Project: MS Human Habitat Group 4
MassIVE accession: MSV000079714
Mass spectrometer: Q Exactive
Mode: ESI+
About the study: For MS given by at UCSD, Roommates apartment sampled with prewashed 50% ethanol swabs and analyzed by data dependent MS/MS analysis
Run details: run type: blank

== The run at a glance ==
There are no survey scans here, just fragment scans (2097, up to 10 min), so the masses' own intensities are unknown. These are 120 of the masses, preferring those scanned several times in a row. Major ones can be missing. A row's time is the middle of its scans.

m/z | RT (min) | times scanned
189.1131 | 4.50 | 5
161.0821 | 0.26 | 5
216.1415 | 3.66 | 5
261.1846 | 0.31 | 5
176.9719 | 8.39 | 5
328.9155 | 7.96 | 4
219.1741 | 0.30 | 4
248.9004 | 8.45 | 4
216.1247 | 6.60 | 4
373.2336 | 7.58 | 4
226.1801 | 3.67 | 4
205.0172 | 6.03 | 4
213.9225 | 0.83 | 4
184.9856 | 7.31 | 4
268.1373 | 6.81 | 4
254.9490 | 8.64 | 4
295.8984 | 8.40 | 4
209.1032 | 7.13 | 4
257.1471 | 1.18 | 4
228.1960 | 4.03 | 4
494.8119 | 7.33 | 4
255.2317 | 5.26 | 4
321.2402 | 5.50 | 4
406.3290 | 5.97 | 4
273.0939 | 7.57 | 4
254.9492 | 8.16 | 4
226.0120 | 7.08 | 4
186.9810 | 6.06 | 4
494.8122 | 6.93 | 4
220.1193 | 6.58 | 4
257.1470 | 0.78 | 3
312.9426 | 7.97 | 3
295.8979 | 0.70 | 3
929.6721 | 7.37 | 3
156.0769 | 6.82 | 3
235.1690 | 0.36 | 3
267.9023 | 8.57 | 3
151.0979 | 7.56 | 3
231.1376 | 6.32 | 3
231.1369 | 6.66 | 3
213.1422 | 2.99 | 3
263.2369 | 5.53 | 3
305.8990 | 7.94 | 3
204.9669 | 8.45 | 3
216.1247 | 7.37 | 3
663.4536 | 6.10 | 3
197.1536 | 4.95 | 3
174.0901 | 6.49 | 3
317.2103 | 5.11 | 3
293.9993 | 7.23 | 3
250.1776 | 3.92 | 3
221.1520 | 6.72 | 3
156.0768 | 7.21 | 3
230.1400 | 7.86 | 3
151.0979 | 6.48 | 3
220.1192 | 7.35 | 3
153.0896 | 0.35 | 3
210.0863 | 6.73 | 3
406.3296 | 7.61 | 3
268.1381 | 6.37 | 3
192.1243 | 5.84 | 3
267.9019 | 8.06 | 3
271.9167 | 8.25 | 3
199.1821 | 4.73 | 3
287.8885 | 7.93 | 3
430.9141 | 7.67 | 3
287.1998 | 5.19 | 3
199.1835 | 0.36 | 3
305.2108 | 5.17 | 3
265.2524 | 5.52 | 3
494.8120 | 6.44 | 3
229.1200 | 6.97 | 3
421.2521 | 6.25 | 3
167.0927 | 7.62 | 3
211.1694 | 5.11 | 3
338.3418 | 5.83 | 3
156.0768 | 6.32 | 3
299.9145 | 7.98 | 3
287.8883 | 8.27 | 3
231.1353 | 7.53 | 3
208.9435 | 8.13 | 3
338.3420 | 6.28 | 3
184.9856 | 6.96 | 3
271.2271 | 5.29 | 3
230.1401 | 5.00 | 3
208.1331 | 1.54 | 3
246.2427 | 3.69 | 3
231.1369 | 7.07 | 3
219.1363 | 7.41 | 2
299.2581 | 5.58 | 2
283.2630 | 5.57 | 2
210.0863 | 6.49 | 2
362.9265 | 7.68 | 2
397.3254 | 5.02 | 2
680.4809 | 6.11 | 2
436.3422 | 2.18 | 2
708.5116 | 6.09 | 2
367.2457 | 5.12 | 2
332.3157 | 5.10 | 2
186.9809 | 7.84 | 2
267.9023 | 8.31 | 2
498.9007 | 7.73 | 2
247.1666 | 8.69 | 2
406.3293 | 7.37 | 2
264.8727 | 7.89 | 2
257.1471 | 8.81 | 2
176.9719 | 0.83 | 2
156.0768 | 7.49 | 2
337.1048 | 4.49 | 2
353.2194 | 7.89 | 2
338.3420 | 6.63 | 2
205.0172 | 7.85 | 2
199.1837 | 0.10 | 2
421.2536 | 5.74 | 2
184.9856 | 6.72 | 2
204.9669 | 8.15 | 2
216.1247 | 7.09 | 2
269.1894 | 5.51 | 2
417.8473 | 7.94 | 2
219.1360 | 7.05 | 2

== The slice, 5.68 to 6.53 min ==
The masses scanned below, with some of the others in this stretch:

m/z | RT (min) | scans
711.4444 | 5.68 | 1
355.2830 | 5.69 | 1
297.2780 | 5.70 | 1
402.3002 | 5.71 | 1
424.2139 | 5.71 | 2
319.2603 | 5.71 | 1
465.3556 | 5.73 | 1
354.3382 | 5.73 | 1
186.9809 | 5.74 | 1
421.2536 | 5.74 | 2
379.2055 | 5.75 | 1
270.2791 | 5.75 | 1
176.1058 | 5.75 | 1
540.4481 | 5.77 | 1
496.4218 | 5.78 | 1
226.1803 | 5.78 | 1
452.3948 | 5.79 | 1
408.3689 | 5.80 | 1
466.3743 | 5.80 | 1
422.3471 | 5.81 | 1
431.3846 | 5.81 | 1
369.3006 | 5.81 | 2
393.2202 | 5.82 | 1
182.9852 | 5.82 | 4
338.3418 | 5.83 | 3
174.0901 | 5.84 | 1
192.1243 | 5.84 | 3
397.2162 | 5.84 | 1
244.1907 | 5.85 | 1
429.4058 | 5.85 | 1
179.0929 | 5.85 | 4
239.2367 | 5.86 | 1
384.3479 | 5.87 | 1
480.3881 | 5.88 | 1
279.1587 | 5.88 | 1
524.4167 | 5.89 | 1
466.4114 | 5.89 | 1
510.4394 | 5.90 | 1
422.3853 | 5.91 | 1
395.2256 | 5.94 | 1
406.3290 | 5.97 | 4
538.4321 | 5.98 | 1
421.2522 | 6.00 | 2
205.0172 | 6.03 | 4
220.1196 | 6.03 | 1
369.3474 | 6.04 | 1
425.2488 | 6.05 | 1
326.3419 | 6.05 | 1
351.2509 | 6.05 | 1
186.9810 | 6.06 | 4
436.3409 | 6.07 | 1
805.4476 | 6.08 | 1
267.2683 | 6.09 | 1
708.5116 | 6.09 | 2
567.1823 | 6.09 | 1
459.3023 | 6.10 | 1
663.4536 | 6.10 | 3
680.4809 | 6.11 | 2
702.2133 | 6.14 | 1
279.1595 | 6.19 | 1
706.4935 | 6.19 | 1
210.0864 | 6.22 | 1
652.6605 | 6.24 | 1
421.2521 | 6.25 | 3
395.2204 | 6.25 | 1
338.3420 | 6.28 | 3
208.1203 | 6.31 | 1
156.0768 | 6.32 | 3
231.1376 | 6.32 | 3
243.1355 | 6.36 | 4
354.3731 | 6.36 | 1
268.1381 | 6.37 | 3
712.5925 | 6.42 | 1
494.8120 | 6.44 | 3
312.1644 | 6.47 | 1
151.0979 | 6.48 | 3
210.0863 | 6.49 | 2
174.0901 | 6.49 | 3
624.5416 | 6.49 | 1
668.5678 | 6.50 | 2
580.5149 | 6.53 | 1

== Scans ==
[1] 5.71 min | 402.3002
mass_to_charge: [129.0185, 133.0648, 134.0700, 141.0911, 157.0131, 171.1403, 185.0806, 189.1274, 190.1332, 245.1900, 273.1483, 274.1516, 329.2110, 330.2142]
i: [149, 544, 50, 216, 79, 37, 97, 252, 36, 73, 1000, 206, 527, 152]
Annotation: Ranked ion formulas (unconfirmed): C25H40NO3+ 0.86. The first would be C25H39NO3 as [M+H]+. Under C25H40NO3+: assigned ions: 329.2110 C21H29O3+, 273.1483 C17H21O3+, 245.1900 C17H25O+, 189.1274 C13H17O+, 141.0911 C8H13O2+, 133.0648 C9H9O+.

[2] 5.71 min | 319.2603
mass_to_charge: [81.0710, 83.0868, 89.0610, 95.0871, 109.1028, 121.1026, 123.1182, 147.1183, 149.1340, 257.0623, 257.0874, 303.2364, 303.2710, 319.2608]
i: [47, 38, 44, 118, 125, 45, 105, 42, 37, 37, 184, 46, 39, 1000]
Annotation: Best ion formula, uncertain: C19H36NaO2+. This scan alone may not settle the call.

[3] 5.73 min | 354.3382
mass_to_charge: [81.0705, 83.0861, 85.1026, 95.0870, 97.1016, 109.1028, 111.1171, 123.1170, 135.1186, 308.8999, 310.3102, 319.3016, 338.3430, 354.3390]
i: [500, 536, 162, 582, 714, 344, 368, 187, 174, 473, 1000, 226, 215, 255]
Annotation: Best ion formula, uncertain: C22H44NO2+. This scan alone may not settle the call.
Peak assignments:
  81.0705: C6H9+
  83.0861: C6H11+
  97.1016: C7H13+
  111.1171: C8H15+
  123.1170: C9H15+
  310.3102: C20H40NO+ (loss of C2H4O)
  319.3016: C22H39O+ (loss of H2O + NH3)
  354.3390: C22H44NO2+ precursor

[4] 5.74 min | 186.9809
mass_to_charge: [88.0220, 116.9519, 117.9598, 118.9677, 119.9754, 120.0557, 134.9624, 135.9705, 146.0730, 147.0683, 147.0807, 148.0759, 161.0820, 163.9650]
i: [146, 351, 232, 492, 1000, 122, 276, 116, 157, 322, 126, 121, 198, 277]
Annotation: Unassigned.

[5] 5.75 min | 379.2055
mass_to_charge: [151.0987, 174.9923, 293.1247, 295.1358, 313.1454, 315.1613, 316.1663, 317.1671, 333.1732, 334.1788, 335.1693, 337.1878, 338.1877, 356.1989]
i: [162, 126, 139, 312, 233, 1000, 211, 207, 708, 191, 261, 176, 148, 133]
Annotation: Unassigned.

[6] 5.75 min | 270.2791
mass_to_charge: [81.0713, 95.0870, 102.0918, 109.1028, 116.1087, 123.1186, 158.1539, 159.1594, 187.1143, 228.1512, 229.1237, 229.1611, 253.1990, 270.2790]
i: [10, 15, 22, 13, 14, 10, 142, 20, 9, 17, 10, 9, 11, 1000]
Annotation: Ion C17H36NO+, likely [M+H]+ of C17H35NO; structure open.
Possible structures for C17H35NO [M+H]+ (probability):
  N-octylnonanamide, CCCCCCCCNC(=O)CCCCCCCC: 0.27
  7-methyl-N-octyloctanamide, CCCCCCCCNC(=O)CCCCCC(C)C: 0.04
  other: 0.69
Peak assignments:
  102.0918: C5H12NO+ (loss of C12H24)
  158.1539: C9H20NO+ (loss of C8H16)
  270.2790: C17H36NO+ precursor

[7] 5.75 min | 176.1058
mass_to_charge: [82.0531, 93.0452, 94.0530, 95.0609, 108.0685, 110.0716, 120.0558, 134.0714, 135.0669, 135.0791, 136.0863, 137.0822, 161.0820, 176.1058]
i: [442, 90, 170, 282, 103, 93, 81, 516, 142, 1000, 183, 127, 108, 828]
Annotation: Fragments with one fitting formula: 135.0669 C6H7N4+, 134.0714 C7H8N3+, 120.0558 C6H6N3+, 110.0716 C5H8N3+.

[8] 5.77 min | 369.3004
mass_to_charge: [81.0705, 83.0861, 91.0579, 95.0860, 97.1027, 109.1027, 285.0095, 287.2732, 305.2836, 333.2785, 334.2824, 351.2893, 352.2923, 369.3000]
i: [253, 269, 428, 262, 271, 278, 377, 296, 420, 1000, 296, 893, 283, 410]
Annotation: Ion C22H41O4+, likely [M+H]+ of C22H40O4; structure open. Class: Fatty Acyls.
Peak assignments:
  81.0705: C6H9+
  83.0861: C6H11+
  95.0860: C7H11+
  287.2732: C21H35+
  305.2836: C21H37O+ (loss of CH2O2 + H2O)
  333.2785: C22H37O2+ (loss of 2 H2O)
  351.2893: C22H39O3+ (loss of H2O)
  369.3000: C22H41O4+ precursor

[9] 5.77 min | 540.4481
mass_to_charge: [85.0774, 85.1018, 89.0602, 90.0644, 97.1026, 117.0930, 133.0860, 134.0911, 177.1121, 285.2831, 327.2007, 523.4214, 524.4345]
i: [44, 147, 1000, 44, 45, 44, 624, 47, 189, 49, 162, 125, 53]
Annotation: [M+NH4]+ of C28H58O8; a weak lead is CCCCCCCCCCCCCCOCCOCCOCCOCCOCCOCCOCCO or something close to it. Class: Organooxygen compounds.
Peak assignments:
  85.1018: C6H13+
  523.4214: C28H59O8+ (loss of NH3)

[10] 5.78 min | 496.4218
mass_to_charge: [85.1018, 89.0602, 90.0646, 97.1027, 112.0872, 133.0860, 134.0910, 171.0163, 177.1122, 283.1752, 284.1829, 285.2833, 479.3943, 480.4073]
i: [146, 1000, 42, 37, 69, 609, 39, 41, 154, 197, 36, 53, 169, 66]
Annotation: Ion C26H58NO7+, likely [M+NH4]+ of C26H54O7; structure open. This scan alone may not settle the call.
Possible structures for C26H54O7 [M+NH4]+ (probability):
  3,6,9,12,15,18-Hexaoxadotriacontan-1-ol, CCCCCCCCCCCCCCOCCOCCOCCOCCOCCOCCO: 0.28
  CCCCCCCCCCCCC(C)OCCOCCOCCOCCOCCOCCO (in silico): 0.05
  other: 0.67
Peak assignments:
  85.1018: C6H13+
  283.1752: C12H27O7+
  479.3943: C26H55O7+ (loss of NH3)

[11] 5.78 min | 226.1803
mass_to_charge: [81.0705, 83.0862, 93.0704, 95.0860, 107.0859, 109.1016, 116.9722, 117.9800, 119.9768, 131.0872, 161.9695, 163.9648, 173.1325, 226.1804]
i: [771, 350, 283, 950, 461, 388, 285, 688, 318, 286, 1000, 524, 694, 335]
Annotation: Ion formula C13H24NO2+; adduct and structure open. This scan alone may not settle the call.
Peak assignments:
  81.0705: C6H9+ (loss of C7H15NO2)
  83.0862: C6H11+ (loss of C7H13NO2)
  93.0704: C7H9+ (loss of C6H15NO2)
  95.0860: C7H11+ (loss of C6H13NO2)
  107.0859: C8H11+ (loss of C5H13NO2)
  109.1016: C8H13+ (loss of C5H11NO2)
  173.1325: C13H17+ (loss of 2 H2O + NH3)
  226.1804: C13H24NO2+ precursor

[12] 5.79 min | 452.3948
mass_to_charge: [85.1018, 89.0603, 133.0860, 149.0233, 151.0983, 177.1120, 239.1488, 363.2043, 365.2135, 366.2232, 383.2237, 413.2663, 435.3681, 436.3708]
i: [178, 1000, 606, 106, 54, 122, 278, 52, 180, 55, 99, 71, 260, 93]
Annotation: [M+NH4]+ of C24H50O6; a weak lead is CCCCCCCCCCCCCCOCCOCCOCCOCCOCCO or something close to it. Class: Organooxygen compounds.
Peak assignments:
  85.1018: C6H13+
  239.1488: C10H23O6+
  435.3681: C24H51O6+ (loss of NH3)

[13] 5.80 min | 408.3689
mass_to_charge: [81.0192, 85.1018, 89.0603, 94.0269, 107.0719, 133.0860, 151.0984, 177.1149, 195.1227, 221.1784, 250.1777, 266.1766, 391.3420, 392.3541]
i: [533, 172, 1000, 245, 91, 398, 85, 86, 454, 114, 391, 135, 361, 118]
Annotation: [M+NH4]+ of C22H46O5; a weak lead is 2-[2-[2-(2-tetradecoxyethoxy)ethoxy]ethoxy]ethanol, CCCCCCCCCCCCCCOCCOCCOCCOCCO or something close to it.
Possible structures for C22H46O5 [M+NH4]+ (probability):
  2-[2-[2-(2-tetradecoxyethoxy)ethoxy]ethoxy]ethanol, CCCCCCCCCCCCCCOCCOCCOCCOCCO: 0.41
  other: 0.59
Peak assignments:
  85.1018: C6H13+
  195.1227: C8H19O5+
  391.3420: C22H47O5+ (loss of NH3)

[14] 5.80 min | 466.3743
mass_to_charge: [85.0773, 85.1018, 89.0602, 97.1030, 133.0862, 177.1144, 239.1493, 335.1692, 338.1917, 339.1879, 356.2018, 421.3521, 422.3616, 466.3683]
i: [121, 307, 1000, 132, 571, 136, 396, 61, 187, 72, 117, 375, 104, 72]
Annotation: Ion C24H52NO7+, likely [M+NH4]+ of C24H48O7; structure open. Class: Carboxylic acids and derivatives.
Peak assignments:
  85.1018: C6H13+
  239.1493: C10H23O6+
  421.3521: C23H49O6+ (loss of CH3NO)

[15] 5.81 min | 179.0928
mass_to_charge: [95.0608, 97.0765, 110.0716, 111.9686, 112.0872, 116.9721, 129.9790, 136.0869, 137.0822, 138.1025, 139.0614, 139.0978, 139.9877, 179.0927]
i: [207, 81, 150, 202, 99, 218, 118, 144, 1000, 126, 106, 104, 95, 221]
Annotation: Ion C8H11N4O+, likely [M+H]+ of C8H10N4O; structure open.
Peak assignments:
  95.0608: C5H7N2+ (loss of C3H4N2O)
  97.0765: C5H9N2+ (loss of C3H2N2O)
  110.0716: C5H8N3+ (loss of C3H3NO)
  112.0872: C5H10N3+ (loss of C3HNO)
  136.0869: C7H10N3+ (loss of HNCO)
  137.0822: C6H9N4+ (loss of C2H2O)
  139.0614: C5H7N4O+ (loss of C3H4)
  179.0927: C8H11N4O+ precursor

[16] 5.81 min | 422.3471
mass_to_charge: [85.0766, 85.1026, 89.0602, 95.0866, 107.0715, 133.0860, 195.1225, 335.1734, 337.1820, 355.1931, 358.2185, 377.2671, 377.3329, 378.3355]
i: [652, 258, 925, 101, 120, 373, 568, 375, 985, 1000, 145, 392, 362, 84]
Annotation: Best ion formula, uncertain: C22H48NO6+. This spectrum alone may not be enough to confirm it. Some main peaks are unassigned, so the spectrum may be mixed.

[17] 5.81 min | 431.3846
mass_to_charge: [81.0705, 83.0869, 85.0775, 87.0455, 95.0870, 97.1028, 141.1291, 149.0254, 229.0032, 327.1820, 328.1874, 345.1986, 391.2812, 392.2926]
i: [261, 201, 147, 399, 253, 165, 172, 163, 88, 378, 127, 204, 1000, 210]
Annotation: Fragments with one fitting formula: 81.0705 C6H9+.

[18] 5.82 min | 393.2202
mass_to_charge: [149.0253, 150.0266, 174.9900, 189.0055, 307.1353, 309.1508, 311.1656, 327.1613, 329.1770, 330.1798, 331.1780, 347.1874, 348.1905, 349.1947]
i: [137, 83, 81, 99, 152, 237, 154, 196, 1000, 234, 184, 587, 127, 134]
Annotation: Likely calcium adduct ion: CaC15H37N4O3S+.

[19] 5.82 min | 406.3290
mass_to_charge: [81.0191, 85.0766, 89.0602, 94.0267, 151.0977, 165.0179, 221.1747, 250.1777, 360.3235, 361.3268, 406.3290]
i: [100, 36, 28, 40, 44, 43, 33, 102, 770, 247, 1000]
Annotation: Ion C23H45NNaO3+, likely [M+Na]+ of C23H45NO3; structure open. Another ion of the same compound would help confirm this.
Peak assignments:
  94.0267: C3H5NNaO+
  250.1777: C13H25NNaO2+ (loss of C10H20O)
  360.3235: C22H43NNaO+ (loss of CH2O2)
  406.3290: C23H45NNaO3+ precursor

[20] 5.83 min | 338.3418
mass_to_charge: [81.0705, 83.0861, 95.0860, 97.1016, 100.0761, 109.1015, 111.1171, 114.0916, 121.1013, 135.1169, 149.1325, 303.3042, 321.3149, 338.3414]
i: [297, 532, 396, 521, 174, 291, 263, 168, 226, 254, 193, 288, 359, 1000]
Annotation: Ion formula C22H44NO+; adduct and structure open.
Peak assignments:
  81.0705: C6H9+
  83.0861: C6H11+
  95.0860: C7H11+
  97.1016: C7H13+
  100.0761: C5H10NO+
  109.1015: C8H13+
  111.1171: C8H15+
  114.0916: C6H12NO+
  121.1013: C9H13+
  135.1169: C10H15+
  149.1325: C11H17+
  303.3042: C22H39+ (loss of H2O + NH3)
  321.3149: C22H41O+ (loss of NH3)
  338.3414: C22H44NO+ precursor

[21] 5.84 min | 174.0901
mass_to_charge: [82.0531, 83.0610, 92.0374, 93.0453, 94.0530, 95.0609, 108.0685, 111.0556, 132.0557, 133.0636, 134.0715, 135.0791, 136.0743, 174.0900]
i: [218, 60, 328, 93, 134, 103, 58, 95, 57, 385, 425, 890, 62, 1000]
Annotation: Fragments with one fitting formula: 134.0715 C7H8N3+, 132.0557 C7H6N3+.

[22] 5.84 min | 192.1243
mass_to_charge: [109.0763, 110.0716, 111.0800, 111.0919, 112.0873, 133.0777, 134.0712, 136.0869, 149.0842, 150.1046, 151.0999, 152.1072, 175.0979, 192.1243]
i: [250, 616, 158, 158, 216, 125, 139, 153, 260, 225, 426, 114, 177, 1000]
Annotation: Ion formula C9H14N5+; adduct and structure open.
Peak assignments:
  109.0763: C6H9N2+ (loss of C3H5N3)
  110.0716: C5H8N3+ (loss of C4H6N2)
  111.0919: C6H11N2+ (loss of C3H3N3)
  112.0873: C5H10N3+ (loss of C4H4N2)
  134.0712: C7H8N3+ (loss of C2H6N2)
  136.0869: C7H10N3+ (loss of C2H4N2)
  175.0979: C9H11N4+ (loss of NH3)
  192.1243: C9H14N5+ precursor

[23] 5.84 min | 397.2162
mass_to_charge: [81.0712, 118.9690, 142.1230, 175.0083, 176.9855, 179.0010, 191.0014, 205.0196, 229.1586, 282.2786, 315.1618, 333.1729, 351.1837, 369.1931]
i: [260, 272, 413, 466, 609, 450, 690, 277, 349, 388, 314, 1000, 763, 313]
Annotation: Fragments with one fitting formula: 142.1230 C8H16NO+.

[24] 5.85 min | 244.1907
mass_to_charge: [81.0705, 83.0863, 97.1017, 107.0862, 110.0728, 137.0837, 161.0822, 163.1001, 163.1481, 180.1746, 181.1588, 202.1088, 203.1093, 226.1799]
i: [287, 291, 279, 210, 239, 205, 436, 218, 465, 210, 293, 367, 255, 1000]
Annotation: Ion C13H26NO3+, likely [M+H]+ of C13H25NO3; structure open.
Possible structures for C13H25NO3 [M+H]+ (probability):
  13-amino-13-oxotridecanoic acid, NC(=O)CCCCCCCCCCCC(=O)O (in silico): 0.13
  12-formamidododecanoic acid, O=CNCCCCCCCCCCCC(=O)O: 0.03
  other: 0.84
Peak assignments:
  81.0705: C6H9+ (loss of C7H17NO3)
  83.0863: C6H11+ (loss of C7H15NO3)
  97.1017: C7H13+ (loss of C6H13NO3)
  107.0862: C8H11+
  163.1481: C12H19+
  180.1746: C12H22N+ (loss of CH2O2 + H2O)
  181.1588: C12H21O+ (loss of CH5NO2)
  226.1799: C13H24NO2+ (loss of H2O)

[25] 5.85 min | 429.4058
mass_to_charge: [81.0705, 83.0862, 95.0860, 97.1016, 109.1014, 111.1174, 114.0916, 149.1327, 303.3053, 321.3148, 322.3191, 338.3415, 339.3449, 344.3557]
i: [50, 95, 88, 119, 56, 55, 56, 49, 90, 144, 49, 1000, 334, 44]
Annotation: Fragments with one fitting formula: 114.0916 C6H12NO+, 111.1174 C8H15+, 109.1014 C8H13+, 97.1016 C7H13+, 95.0860 C7H11+, 83.0862 C6H11+.

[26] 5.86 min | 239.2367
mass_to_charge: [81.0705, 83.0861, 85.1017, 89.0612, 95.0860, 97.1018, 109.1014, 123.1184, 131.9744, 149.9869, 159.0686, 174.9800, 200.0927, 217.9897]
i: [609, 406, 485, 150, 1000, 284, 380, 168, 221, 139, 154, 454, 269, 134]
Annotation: Ion formula C16H31O+; adduct and structure open.
Peak assignments:
  81.0705: C6H9+ (loss of C10H22O)
  83.0861: C6H11+ (loss of C10H20O)
  85.1017: C6H13+ (loss of C10H18O)
  95.0860: C7H11+ (loss of C9H20O)
  97.1018: C7H13+ (loss of C9H18O)
  109.1014: C8H13+ (loss of C8H18O)

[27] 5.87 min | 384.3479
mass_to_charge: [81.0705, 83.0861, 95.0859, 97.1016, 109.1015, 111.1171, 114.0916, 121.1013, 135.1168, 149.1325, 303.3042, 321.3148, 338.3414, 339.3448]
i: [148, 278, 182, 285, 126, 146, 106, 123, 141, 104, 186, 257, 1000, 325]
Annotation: Ion C23H46NO3+, likely [M+H]+ of C23H45NO3; structure open.
Possible structures for C23H45NO3 [M+H]+ (probability):
  23-amino-23-oxotricosanoic acid, NC(=O)CCCCCCCCCCCCCCCCCCCCCC(=O)O: 0.14
  other: 0.86
Peak assignments:
  81.0705: C6H9+
  83.0861: C6H11+
  95.0859: C7H11+
  97.1016: C7H13+
  109.1015: C8H13+
  111.1171: C8H15+
  114.0916: C6H12NO+
  121.1013: C9H13+
  135.1168: C10H15+
  149.1325: C11H17+
  303.3042: C22H39+
  321.3148: C22H41O+ (loss of CH5NO2)
  338.3414: C22H44NO+ (loss of CH2O2)

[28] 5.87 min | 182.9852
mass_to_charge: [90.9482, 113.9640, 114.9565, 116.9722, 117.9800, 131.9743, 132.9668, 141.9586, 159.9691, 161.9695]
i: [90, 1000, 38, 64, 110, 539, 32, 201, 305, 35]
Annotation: Likely inorganic or metal-containing ion.

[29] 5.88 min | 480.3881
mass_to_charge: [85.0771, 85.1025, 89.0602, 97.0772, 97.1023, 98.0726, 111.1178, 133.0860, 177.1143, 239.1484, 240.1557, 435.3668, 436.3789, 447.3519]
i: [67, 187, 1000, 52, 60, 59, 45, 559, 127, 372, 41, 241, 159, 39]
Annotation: Ion C25H54NO7+, likely [M+NH4]+ of C25H50O7; structure open. This scan alone may not settle the call.
Possible structures for C25H50O7 [M+NH4]+ (probability):
  CCCCCCCCCCCCCCCOCCOCCOCCOCCOCC(=O)O: 0.07
  CCCCCCCCCCCCCCCOC(=O)COCCOCCOCCOCCO (in silico): 0.03
  CCCCCCCCCCCCCOCCOCCOCCOCCOCCC(=O)OC: 0.03
  other: 0.87
Peak assignments:
  97.1023: C7H13+
  111.1178: C8H15+

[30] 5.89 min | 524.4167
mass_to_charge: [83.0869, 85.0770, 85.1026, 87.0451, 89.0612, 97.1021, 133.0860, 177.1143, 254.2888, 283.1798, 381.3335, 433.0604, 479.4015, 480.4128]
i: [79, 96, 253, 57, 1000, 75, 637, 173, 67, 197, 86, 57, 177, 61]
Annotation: Fragments with one fitting formula: 97.1021 C7H13+, 85.0770 C4H9N2+.

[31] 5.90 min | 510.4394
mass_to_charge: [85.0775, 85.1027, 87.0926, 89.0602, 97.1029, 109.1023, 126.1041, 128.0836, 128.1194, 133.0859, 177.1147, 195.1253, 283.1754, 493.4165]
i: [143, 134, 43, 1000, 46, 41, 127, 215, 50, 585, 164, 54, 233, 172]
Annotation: Ion C27H60NO7+, likely [M+NH4]+ of C27H56O7; structure open. Class: Organooxygen compounds.
Possible structures for C27H56O7 [M+NH4]+ (probability):
  CCCCCCCCCCCCCCCOCCOCCOCCOCCOCCOCCO: 0.50
  other: 0.50
Peak assignments:
  109.1023: C8H13+
  283.1754: C12H27O7+

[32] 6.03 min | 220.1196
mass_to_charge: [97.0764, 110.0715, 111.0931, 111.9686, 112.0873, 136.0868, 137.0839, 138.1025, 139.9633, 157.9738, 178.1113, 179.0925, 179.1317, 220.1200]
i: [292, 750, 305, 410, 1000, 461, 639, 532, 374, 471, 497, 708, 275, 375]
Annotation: Best ion formula, uncertain: C10H14N5O+.
Peak assignments:
  97.0764: C5H9N2+ (loss of C5H5N3O)
  110.0715: C5H8N3+ (loss of C5H6N2O)
  112.0873: C5H10N3+ (loss of C5H4N2O)
  136.0868: C7H10N3+ (loss of C3H4N2O)
  137.0839: C8H11NO+•
  138.1025: C7H12N3+ (loss of C3H2N2O)
  179.0925: C8H11N4O+ (loss of C2H3N)
  220.1200: C10H14N5O+ precursor

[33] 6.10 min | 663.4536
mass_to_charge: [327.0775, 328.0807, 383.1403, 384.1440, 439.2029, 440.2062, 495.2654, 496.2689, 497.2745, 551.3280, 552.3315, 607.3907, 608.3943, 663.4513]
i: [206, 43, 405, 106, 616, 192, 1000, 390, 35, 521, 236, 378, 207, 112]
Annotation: [M+H]+, C42H63O4P, CC(C)(C)c1ccc(OP(=O)(Oc2ccc(C(C)(C)C)cc2C(C)(C)C)Oc2ccc(C(C)(C)C)cc2C(C)(C)C)c(C(C)(C)C)c1, Tris(2,4-di-tert-butylphenyl)phosphate [level 2].
Peak assignments:
  383.1403: C22H24O4P+
  439.2029: C26H32O4P+
  495.2654: C30H40O4P+ (loss of C12H24)
  551.3280: C34H48O4P+ (loss of C8H16)
  607.3907: C38H56O4P+ (loss of C4H8)
  663.4513: C42H64O4P+ precursor

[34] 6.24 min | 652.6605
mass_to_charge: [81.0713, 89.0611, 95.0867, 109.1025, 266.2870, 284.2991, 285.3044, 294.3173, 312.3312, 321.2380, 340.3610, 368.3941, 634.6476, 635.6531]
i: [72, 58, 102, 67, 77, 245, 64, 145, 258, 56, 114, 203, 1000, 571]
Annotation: Ion formula C42H86NO3+; adduct and structure open.

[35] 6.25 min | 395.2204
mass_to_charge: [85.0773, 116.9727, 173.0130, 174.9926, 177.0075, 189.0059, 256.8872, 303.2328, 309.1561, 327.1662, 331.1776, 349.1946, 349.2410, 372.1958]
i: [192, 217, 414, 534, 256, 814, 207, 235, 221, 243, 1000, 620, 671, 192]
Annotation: Unknown.

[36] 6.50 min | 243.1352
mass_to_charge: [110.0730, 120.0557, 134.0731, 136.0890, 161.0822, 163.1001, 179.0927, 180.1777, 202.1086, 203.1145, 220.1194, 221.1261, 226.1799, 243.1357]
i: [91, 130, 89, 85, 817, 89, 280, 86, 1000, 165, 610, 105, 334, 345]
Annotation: Ion formula C12H15N6+; adduct and structure open. Another ion of the same compound would help confirm this.
Peak assignments:
  120.0557: C6H6N3+ (loss of C6H9N3)
  161.0822: C8H9N4+ (loss of C4H6N2)
  202.1086: C10H12N5+ (loss of C2H3N)
  243.1357: C12H15N6+ precursor

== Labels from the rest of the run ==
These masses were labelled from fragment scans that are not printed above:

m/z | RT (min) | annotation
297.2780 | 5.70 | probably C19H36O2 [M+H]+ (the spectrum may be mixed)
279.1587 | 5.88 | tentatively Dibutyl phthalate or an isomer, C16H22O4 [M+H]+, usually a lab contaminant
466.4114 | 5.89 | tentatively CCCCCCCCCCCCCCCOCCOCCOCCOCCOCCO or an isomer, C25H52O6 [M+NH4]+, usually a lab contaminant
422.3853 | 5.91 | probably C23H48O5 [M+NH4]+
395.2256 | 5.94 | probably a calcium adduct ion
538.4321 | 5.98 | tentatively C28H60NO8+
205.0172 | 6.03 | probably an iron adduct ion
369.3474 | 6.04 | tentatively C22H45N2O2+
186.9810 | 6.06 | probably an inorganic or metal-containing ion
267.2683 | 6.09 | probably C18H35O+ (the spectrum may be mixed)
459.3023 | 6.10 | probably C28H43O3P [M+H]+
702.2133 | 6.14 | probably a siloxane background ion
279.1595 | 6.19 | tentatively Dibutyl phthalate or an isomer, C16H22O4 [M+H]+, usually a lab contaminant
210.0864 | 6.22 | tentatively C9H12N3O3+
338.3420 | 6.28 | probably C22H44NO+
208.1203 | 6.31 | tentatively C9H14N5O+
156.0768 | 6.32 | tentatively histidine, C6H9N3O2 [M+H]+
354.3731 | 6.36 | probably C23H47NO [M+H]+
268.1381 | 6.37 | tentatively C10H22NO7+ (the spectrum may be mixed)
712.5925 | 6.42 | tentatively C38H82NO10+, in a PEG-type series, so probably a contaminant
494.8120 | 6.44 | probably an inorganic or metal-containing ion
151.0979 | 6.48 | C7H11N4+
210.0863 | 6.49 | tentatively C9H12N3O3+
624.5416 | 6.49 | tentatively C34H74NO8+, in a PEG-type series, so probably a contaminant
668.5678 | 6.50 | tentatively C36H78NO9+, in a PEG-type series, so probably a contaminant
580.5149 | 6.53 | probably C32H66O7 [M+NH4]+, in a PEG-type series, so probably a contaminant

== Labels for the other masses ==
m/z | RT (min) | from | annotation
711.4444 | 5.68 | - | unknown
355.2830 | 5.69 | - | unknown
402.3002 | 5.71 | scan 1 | unknown
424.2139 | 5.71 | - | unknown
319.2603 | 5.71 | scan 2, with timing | probably [M+Na]+ of the molecule that gives 297.2780 (C19H36O2)
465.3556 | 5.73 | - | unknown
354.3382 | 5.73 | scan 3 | tentatively C22H44NO2+
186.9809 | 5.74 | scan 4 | unknown
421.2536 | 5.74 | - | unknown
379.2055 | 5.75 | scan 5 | unknown
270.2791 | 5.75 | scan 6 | probably C17H35NO [M+H]+
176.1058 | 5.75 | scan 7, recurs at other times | unknown (perhaps background, or a peak's tail)
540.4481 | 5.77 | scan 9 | tentatively CCCCCCCCCCCCCCOCCOCCOCCOCCOCCOCCOCCO or an isomer, C28H58O8 [M+NH4]+, usually a lab contaminant
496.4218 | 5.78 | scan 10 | probably C26H54O7 [M+NH4]+
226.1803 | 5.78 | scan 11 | probably C13H24NO2+
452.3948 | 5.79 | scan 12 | tentatively CCCCCCCCCCCCCCOCCOCCOCCOCCOCCO or an isomer, C24H50O6 [M+NH4]+, usually a lab contaminant
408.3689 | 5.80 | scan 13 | tentatively 2-[2-[2-(2-tetradecoxyethoxy)ethoxy]ethoxy]ethanol or an isomer, C22H46O5 [M+NH4]+, usually a lab contaminant
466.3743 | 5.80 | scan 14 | probably C24H48O7 [M+NH4]+
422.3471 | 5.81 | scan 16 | tentatively C22H48NO6+ (the spectrum may be mixed)
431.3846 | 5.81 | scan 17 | unknown
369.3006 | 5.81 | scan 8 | probably C22H40O4 [M+H]+
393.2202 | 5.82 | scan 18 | probably a calcium adduct ion
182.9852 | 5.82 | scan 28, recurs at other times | probably an inorganic or metal-containing ion (perhaps background, or a peak's tail)
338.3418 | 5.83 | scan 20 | C22H44NO+
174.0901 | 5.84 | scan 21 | unknown
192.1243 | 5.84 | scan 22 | C9H14N5+
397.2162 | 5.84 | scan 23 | unknown
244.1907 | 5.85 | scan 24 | probably C13H25NO3 [M+H]+
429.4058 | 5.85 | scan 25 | unknown
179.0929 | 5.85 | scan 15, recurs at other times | probably C8H10N4O [M+H]+ (perhaps background, or a peak's tail)
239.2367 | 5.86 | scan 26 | C16H31O+
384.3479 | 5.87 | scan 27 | probably C23H45NO3 [M+H]+
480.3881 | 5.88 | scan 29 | probably C25H50O7 [M+NH4]+
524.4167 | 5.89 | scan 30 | unknown
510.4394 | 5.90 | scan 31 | probably C27H56O7 [M+NH4]+
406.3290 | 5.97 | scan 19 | probably C23H45NO3 [M+Na]+
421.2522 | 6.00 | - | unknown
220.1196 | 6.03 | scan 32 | tentatively C10H14N5O+
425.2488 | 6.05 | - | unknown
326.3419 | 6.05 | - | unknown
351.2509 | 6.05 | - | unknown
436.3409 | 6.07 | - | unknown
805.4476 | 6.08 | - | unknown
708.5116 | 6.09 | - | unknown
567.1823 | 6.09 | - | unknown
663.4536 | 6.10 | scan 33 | putatively Tris(2,4-di-tert-butylphenyl)phosphate, C42H63O4P [M+H]+, usually a lab contaminant
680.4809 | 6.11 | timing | probably [M+NH4]+ of the molecule that gives 663.4536 (putatively Tris(2,4-di-tert-butylphenyl)phosphate), usually a lab contaminant
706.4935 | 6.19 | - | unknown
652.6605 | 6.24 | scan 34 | probably C42H86NO3+
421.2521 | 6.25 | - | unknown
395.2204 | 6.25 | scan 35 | unknown
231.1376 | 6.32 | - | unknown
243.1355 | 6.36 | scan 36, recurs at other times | probably C12H15N6+ (perhaps background, or a peak's tail)
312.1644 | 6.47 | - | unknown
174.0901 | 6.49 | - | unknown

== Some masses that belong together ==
- At 5.70 min, 2 masses probably come from one molecule, C19H36O2: 297.2780 [M+H]+ and 319.2603 [M+Na]+.
- At 6.10 min, 2 masses probably come from one molecule, putatively Tris(2,4-di-tert-butylphenyl)phosphate (C42H63O4P), usually a lab contaminant: 663.4536 [M+H]+ and 680.4809 [M+NH4]+.